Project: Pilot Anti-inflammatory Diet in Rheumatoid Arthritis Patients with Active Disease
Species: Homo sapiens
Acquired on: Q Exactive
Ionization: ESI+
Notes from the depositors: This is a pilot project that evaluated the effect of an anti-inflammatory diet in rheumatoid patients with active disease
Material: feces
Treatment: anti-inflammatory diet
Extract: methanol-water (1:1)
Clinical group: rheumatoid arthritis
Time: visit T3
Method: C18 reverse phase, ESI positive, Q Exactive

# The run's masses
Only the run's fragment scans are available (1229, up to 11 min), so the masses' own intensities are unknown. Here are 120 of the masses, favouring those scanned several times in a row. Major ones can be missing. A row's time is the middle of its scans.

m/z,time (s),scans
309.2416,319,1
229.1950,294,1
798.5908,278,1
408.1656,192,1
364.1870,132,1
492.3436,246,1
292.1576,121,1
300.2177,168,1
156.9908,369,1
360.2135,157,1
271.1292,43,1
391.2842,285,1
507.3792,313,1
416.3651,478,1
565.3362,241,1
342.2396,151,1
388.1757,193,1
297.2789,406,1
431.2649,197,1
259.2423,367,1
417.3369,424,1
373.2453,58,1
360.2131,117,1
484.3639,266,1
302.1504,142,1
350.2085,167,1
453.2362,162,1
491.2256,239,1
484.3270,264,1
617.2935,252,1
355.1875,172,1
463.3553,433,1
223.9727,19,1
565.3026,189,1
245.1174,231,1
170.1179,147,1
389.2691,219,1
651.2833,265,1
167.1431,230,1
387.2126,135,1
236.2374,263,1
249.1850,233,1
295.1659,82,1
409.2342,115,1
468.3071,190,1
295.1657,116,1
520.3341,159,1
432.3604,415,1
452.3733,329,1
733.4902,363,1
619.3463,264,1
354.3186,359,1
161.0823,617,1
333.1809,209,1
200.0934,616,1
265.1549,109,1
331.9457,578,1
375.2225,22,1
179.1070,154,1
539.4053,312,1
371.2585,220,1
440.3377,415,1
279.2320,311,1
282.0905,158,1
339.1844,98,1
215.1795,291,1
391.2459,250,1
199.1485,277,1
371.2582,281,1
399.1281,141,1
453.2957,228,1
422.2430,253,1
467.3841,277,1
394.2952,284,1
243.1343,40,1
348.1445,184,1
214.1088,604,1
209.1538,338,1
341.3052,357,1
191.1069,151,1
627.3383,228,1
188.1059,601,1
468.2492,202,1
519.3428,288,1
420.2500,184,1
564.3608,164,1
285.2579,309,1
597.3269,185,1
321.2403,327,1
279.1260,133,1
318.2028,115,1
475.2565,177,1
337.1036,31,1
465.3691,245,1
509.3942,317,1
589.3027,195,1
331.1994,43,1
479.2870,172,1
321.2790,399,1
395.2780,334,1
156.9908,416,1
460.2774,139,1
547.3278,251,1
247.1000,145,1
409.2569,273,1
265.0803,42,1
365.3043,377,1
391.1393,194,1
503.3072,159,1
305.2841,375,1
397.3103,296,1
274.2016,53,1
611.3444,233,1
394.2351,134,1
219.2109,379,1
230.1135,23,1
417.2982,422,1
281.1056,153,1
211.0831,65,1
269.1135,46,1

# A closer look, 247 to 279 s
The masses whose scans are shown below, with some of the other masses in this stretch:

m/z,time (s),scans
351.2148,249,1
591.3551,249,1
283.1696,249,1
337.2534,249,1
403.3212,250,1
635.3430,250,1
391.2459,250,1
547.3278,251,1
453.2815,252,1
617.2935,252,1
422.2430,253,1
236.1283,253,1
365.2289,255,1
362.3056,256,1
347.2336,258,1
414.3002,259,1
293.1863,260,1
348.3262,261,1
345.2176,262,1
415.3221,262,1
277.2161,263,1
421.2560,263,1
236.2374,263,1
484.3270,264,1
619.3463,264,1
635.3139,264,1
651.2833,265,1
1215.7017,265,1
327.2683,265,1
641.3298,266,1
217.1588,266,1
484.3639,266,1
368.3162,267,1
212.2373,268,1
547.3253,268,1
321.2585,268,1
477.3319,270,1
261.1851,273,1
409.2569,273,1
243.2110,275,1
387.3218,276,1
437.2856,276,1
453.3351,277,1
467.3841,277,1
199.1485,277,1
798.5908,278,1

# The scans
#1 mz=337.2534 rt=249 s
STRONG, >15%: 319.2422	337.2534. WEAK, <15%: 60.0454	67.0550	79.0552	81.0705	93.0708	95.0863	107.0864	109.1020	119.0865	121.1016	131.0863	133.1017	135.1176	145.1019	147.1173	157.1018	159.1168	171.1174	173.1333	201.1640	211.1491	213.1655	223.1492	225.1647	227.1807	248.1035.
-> Tentative composition C24H33O+. Estimated probability 0.55.
Peak assignments:
67.0550 = C5H7+
79.0552 = C6H7+
81.0705 = C6H9+
93.0708 = C7H9+
95.0863 = C7H11+
107.0864 = C8H11+
109.1020 = C8H13+
119.0865 = C9H11+
121.1016 = C9H13+
131.0863 = C10H11+
133.1017 = C10H13+
135.1176 = C10H15+
145.1019 = C11H13+
147.1173 = C11H15+
157.1018 = C12H13+
159.1168 = C12H15+
171.1174 = C13H15+
173.1333 = C13H17+
201.1640 = C15H21+
211.1491 = C16H19+
213.1655 = C16H21+
223.1492 = C17H19+
225.1647 = C17H21+
227.1807 = C17H23+
319.2422 = C24H31+ loss of H2O
337.2534 = C24H33O+ (precursor)

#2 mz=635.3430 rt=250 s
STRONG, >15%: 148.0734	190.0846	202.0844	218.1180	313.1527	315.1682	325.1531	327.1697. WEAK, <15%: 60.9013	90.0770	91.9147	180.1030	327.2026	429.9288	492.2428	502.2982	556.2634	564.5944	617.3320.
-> Tentative composition C33H48N4NaO7+. Estimated probability 0.69.
Peak assignments:
148.0734 = C7H11NNaO+
180.1030 = C10H14NO2+
190.0846 = C9H13NNaO2+
202.0844 = C10H13NNaO2+
218.1180 = C13H16NO2+
325.1531 = C17H22N2NaO3+
327.1697 = C17H24N2NaO3+
502.2982 = C32H40NO4+
617.3320 = C33H46N4NaO6+ loss of H2O

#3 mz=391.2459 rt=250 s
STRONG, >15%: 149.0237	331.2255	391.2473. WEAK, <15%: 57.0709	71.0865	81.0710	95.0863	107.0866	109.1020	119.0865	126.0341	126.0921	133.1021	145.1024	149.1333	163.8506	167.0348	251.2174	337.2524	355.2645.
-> Likely formula C21H36O5 ([M+Na]+, ion C21H36NaO5+). Estimated probability 0.77.
Peak assignments:
57.0709 = C4H9+
71.0865 = C5H11+
81.0710 = C6H9+
95.0863 = C7H11+
107.0866 = C8H11+
109.1020 = C8H13+
119.0865 = C9H11+
133.1021 = C10H13+
145.1024 = C11H13+
149.0237 = C8H5O3+
149.1333 = C11H17+
167.0348 = C8H7O4+
331.2255 = C19H32NaO3+ loss of C2H4O2
391.2473 = C21H36NaO5+ (precursor)

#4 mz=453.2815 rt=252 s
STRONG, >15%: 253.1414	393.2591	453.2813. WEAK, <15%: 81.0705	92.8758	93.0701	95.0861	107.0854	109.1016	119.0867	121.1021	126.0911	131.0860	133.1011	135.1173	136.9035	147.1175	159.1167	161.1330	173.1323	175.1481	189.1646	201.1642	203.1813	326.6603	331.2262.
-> Likely formula C23H42O7 ([M+Na]+, ion C23H42NaO7+). Estimated probability 0.90.
Peak assignments:
81.0705 = C6H9+
93.0701 = C7H9+
95.0861 = C7H11+
107.0854 = C8H11+
109.1016 = C8H13+
119.0867 = C9H11+
121.1021 = C9H13+
131.0860 = C10H11+
133.1011 = C10H13+
135.1173 = C10H15+
147.1175 = C11H15+
159.1167 = C12H15+
161.1330 = C12H17+
173.1323 = C13H17+
175.1481 = C13H19+
189.1646 = C14H21+
201.1642 = C15H21+
253.1414 = C12H22NaO4+
331.2262 = C19H32NaO3+
453.2813 = C23H42NaO7+ (precursor)

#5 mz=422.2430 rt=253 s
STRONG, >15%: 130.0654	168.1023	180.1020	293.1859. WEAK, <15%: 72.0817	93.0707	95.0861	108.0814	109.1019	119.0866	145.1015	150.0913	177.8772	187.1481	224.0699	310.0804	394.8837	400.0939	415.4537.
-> Likely formula C25H31N3O3 ([M+H]+, ion C25H32N3O3+). This scan alone may not settle the call. Estimated probability 0.81.
Peak assignments:
95.0861 = C7H11+
130.0654 = C9H8N+
168.1023 = C9H14NO2+
180.1020 = C10H14NO2+
293.1859 = C16H25N2O3+

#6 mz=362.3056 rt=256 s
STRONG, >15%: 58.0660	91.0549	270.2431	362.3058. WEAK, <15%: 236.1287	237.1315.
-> Likely C[N+](C)(CCCCCCCCCCCCCC(=O)O)Cc1ccccc1 or a close isomer (C23H40NO2, [M]+). Estimated probability 0.77.
Peak assignments:
58.0660 = C3H8N+
91.0549 = C7H7+
270.2431 = C16H32NO2+ loss of C7H8
362.3058 = C23H40NO2+ (precursor)

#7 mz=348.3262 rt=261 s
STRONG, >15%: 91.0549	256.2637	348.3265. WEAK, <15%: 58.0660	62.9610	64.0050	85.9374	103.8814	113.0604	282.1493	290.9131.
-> Likely formula C23H42NO ([M]+, ion C23H42NO+). Estimated probability 0.87.
Candidates for C23H42NO [M]+, with the chance of each:
CCCCCCCCCCCCC(O)C[N+](C)(C)Cc1ccccc1 (in silico) (0.16)
other (0.84)
Peak assignments:
58.0660 = C3H8N+
91.0549 = C7H7+
256.2637 = C16H34NO+ loss of C7H8
348.3265 = C23H42NO+ (precursor)

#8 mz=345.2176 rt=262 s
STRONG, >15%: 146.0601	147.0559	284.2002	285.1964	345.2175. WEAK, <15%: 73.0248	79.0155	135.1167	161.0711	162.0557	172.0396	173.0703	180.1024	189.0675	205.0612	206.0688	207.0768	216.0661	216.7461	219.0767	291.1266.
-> Likely formula C20H28N2O3 ([M+H]+, ion C20H29N2O3+). Estimated probability 0.84.
Peak assignments:
146.0601 = C9H8NO+
147.0559 = C8H7N2O+
161.0711 = C9H9N2O+
172.0396 = C10H6NO2+
180.1024 = C10H14NO2+
205.0612 = C10H9N2O3+
207.0768 = C10H11N2O3+
216.0661 = C12H10NO3+
219.0767 = C11H11N2O3+
285.1964 = C18H25N2O+ loss of C2H4O2
345.2175 = C20H29N2O3+ (precursor)

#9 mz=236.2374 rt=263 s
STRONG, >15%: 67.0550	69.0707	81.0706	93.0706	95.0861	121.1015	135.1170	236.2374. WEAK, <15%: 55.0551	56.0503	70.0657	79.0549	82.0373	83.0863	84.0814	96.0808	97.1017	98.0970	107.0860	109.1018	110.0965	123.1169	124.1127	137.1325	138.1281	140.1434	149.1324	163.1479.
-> The ion is C16H30N+. Estimated probability 0.99.
Peak assignments:
55.0551 = C4H7+
56.0503 = C3H6N+
67.0550 = C5H7+
69.0707 = C5H9+
70.0657 = C4H8N+
79.0549 = C6H7+
81.0706 = C6H9+
83.0863 = C6H11+
84.0814 = C5H10N+
93.0706 = C7H9+
95.0861 = C7H11+
96.0808 = C6H10N+
97.1017 = C7H13+
98.0970 = C6H12N+
107.0860 = C8H11+
109.1018 = C8H13+
110.0965 = C7H12N+
121.1015 = C9H13+
123.1169 = C9H15+
124.1127 = C8H14N+
135.1170 = C10H15+
137.1325 = C10H17+ loss of C6H13N
138.1281 = C9H16N+ loss of C7H14
140.1434 = C9H18N+ loss of C7H12
149.1324 = C11H17+ loss of C5H13N
163.1479 = C12H19+ loss of C4H11N
236.2374 = C16H30N+ (precursor)

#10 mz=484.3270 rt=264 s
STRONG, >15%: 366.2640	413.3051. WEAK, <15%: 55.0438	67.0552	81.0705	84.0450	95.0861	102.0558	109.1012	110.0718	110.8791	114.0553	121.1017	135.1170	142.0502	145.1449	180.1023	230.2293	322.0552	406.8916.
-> Tentative composition C26H46NO7+. Estimated probability 0.55.
Peak assignments:
67.0552 = C5H7+
81.0705 = C6H9+
84.0450 = C4H6NO+
95.0861 = C7H11+
102.0558 = C4H8NO2+
109.1012 = C8H13+
114.0553 = C5H8NO2+
121.1017 = C9H13+
135.1170 = C10H15+
142.0502 = C6H8NO3+
180.1023 = C10H14NO2+
366.2640 = C21H36NO4+

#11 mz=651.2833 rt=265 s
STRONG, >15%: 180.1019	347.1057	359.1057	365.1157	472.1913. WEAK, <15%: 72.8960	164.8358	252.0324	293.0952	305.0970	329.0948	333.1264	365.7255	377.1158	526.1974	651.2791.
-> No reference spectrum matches. Tentative formulas, best first: C40H40N2NaO5+, score 0.54. Top candidate: [M+Na]+ of C40H40N2O5. Under C40H40N2NaO5+: assigned product ions: 359.1057 C24H16NaO2+, 347.1057 C23H16NaO2+, 333.1264 C23H18NaO+, 329.0948 C23H14NaO+, 305.0970 C23H13O+, 293.0952 C20H14NaO+, 180.1019 C10H14NO2+.

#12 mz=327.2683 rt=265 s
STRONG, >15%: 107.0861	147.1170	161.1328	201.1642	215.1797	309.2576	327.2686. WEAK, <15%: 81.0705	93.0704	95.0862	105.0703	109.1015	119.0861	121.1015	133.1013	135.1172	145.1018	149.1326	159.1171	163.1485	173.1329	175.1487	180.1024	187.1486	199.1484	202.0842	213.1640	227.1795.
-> The ion is C23H35O+. Estimated probability 1.00.
Peak assignments:
81.0705 = C6H9+
93.0704 = C7H9+
95.0862 = C7H11+
105.0703 = C8H9+
107.0861 = C8H11+
109.1015 = C8H13+
119.0861 = C9H11+
121.1015 = C9H13+
133.1013 = C10H13+
135.1172 = C10H15+
145.1018 = C11H13+
147.1170 = C11H15+
149.1326 = C11H17+
159.1171 = C12H15+
161.1328 = C12H17+
163.1485 = C12H19+
187.1486 = C14H19+
199.1484 = C15H19+
201.1642 = C15H21+
213.1640 = C16H21+
215.1797 = C16H23+
227.1795 = C17H23+
309.2576 = C23H33+ loss of H2O
327.2686 = C23H35O+ (precursor)

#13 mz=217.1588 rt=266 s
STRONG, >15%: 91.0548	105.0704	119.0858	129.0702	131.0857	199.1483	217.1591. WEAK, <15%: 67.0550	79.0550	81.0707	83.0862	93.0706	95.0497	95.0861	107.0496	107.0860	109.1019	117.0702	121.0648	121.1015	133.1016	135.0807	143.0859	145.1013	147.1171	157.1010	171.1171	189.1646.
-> The ion is C15H21O+. Estimated probability 1.00.
Peak assignments:
67.0550 = C5H7+
79.0550 = C6H7+
81.0707 = C6H9+
83.0862 = C6H11+
91.0548 = C7H7+
93.0706 = C7H9+
95.0497 = C6H7O+
95.0861 = C7H11+
105.0704 = C8H9+
107.0496 = C7H7O+
107.0860 = C8H11+
109.1019 = C8H13+
117.0702 = C9H9+
119.0858 = C9H11+ loss of C6H10O
121.0648 = C8H9O+ loss of C7H12
121.1015 = C9H13+ loss of C6H8O
129.0702 = C10H9+ loss of C5H12O
131.0857 = C10H11+ loss of C5H10O
133.1016 = C10H13+ loss of C5H8O
135.0807 = C9H11O+ loss of C6H10
143.0859 = C11H11+ loss of C4H10O
145.1013 = C11H13+ loss of C4H8O
147.1171 = C11H15+ loss of C4H6O
157.1010 = C12H13+ loss of C3H8O
171.1171 = C13H15+ loss of C2H6O
189.1646 = C14H21+ loss of CO
199.1483 = C15H19+ loss of H2O
217.1591 = C15H21O+ (precursor)

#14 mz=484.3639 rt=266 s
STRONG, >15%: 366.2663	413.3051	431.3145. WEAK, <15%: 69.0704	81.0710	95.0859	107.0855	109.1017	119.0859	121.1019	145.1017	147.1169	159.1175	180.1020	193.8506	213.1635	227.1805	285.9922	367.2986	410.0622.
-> The ion is C27H50NO6+. Estimated probability 0.96.
Peak assignments:
81.0710 = C6H9+
95.0859 = C7H11+
107.0855 = C8H11+
109.1017 = C8H13+
121.1019 = C9H13+
145.1017 = C11H13+
147.1169 = C11H15+
159.1175 = C12H15+
180.1020 = C10H14NO2+
227.1805 = C17H23+
366.2663 = C21H36NO4+
413.3051 = C27H41O3+

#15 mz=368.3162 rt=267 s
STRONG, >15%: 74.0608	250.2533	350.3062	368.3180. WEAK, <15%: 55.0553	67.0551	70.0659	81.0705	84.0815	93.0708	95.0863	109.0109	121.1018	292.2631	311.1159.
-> The ion is C22H42NO3+. Estimated probability 0.98.
Peak assignments:
74.0608 = C3H8NO+
81.0705 = C6H9+
95.0863 = C7H11+
250.2533 = C17H32N+
350.3062 = C22H40NO2+ loss of H2O
368.3180 = C22H42NO3+ (precursor)

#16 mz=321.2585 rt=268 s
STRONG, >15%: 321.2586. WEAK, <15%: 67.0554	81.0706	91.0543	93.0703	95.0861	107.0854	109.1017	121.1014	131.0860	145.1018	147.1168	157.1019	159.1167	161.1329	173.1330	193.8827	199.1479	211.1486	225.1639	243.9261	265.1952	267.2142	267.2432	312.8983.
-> Tentative composition C24H33+. This scan alone may not settle the call. Estimated probability 0.79.
Candidates for C24H36O2 [M+H-2H2O]+, with the chance of each:
CC12CCC(O)CC1=CC(O)C1C2CCC2(C)C(C3=CCCC3)CCC12 (0.26)
CC#CC(C)(O)C1CCC2C3CC=C4CC(O)CCC4(C)C3CCC21C (0.05)
CC12CCC(C3=CCCC3)CC1=CC(O)C1C2CCC2(C)C(O)CCC12 (0.05)
C=CCC1(O)CC2C3CC=C4CC(O)CCC4(C)C3CCC2(C)C1=CC (0.03)
other (0.61)
Peak assignments:
67.0554 = C5H7+
81.0706 = C6H9+
91.0543 = C7H7+
93.0703 = C7H9+
95.0861 = C7H11+
107.0854 = C8H11+
109.1017 = C8H13+
121.1014 = C9H13+
131.0860 = C10H11+
145.1018 = C11H13+
147.1168 = C11H15+
157.1019 = C12H13+
159.1167 = C12H15+
161.1329 = C12H17+
173.1330 = C13H17+
199.1479 = C15H19+
211.1486 = C16H19+
225.1639 = C17H21+ loss of C7H12
265.1952 = C20H25+ loss of C4H8
321.2586 = C24H33+ (precursor)

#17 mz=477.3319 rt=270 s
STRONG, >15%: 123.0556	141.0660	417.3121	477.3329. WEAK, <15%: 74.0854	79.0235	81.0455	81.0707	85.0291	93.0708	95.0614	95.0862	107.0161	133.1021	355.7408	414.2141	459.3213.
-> Tentative composition C27H45N2O5+. Estimated probability 0.81.
Peak assignments:
81.0455 = C4H5N2+
81.0707 = C6H9+
85.0291 = C4H5O2+
95.0862 = C7H11+
123.0556 = C6H7N2O+
141.0660 = C6H9N2O2+
417.3121 = C25H41N2O3+ loss of C2H4O2
477.3329 = C27H45N2O5+ (precursor)

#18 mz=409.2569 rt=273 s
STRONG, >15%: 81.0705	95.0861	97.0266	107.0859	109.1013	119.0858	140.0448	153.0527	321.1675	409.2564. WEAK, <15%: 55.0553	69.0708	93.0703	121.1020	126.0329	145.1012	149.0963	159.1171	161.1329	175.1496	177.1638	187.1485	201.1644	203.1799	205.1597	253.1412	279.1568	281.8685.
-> Tentative composition C21H38NaO6+. Another ion of the same compound would help confirm this. Estimated probability 0.59.
Peak assignments:
55.0553 = C4H7+
69.0708 = C5H9+
81.0705 = C6H9+
93.0703 = C7H9+
95.0861 = C7H11+
97.0266 = C3H6NaO2+
107.0859 = C8H11+
109.1013 = C8H13+
119.0858 = C9H11+
121.1020 = C9H13+
145.1012 = C11H13+
149.0963 = C10H13O+
153.0527 = C6H10NaO3+
159.1171 = C12H15+
161.1329 = C12H17+
175.1496 = C13H19+
177.1638 = C13H21+
187.1485 = C14H19+
201.1644 = C15H21+
203.1799 = C15H23+
205.1597 = C14H21O+
253.1412 = C12H22NaO4+
279.1568 = C14H24NaO4+
321.1675 = C16H26NaO5+ loss of C5H12O
409.2564 = C21H38NaO6+ (precursor)

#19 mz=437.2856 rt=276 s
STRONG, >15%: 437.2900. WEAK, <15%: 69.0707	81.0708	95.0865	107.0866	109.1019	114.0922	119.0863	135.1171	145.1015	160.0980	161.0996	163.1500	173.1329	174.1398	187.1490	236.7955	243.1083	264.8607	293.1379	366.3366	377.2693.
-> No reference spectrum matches. No confident formula. Small ions: 173.1329 C13H17+, 160.0980 C7H14NO3+, 145.1015 C11H13+, 135.1171 C10H15+, 119.0863 C9H11+, 114.0922 C6H12NO+, 109.1019 C8H13+, 69.0707 C5H9+.

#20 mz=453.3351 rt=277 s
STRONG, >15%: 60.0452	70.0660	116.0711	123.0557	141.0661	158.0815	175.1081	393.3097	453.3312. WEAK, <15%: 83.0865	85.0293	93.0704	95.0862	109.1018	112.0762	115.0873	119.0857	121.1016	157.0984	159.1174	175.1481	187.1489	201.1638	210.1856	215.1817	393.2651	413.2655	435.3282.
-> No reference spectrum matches. No confident formula. Small ions: 159.1174 C12H15+, 158.0815 C7H12NO3+, 141.0661 C6H9N2O2+, 123.0557 C6H7N2O+, 121.1016 C9H13+, 119.0857 C9H11+, 116.0711 C5H10NO2+, 115.0873 C5H11N2O+, 112.0762 C6H10NO+, 109.1018 C8H13+, 95.0862 C7H11+, 93.0704 C7H9+, 85.0293 C4H5O2+.

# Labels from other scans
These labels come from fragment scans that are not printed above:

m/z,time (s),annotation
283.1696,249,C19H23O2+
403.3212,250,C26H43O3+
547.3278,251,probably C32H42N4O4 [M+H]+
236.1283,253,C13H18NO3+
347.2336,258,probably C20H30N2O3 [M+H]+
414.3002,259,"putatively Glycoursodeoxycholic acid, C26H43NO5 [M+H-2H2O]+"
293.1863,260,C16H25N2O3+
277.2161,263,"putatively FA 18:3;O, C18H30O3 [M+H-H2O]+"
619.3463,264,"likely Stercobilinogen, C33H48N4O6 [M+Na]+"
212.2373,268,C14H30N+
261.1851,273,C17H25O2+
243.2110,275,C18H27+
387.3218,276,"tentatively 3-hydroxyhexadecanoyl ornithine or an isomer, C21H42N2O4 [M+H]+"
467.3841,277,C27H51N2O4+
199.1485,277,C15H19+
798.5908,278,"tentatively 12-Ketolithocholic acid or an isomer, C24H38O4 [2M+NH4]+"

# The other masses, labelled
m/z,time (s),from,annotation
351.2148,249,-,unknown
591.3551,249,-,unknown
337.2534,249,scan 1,tentatively C24H33O+
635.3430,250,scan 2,tentatively C33H48N4NaO7+
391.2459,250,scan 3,probably C21H36O5 [M+Na]+
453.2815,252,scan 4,probably C23H42O7 [M+Na]+
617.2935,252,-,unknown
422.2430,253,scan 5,probably C25H31N3O3 [M+H]+
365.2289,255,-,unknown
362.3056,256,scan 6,"likely C[N+](C)(CCCCCCCCCCCCCC(=O)O)Cc1ccccc1 or an isomer, C23H40NO2 [M]+"
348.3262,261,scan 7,probably C23H42NO [M]+
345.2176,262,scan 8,probably C20H28N2O3 [M+H]+
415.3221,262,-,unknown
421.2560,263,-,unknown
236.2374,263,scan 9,C16H30N+
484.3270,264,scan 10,tentatively C26H46NO7+
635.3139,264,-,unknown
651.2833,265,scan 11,unknown
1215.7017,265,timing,probably [2M+Na]+ of the molecule that gives 619.3463 (likely Stercobilinogen)
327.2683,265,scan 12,C23H35O+
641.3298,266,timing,probably [M+2Na-H]+ of the molecule that gives 619.3463 (likely Stercobilinogen)
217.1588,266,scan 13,C15H21O+
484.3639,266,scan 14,C27H50NO6+
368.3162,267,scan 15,C22H42NO3+
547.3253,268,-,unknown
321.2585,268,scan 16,tentatively C24H33+
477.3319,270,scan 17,tentatively C27H45N2O5+
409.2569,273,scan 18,tentatively C21H38NaO6+
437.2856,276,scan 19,unknown
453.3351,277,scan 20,unknown

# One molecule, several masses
- At 264 s, 3 masses probably come from one molecule, likely Stercobilinogen (C33H48N4O6): 619.3463 [M+Na]+, 641.3298 [M+2Na-H]+ and 1215.7017 [2M+Na]+.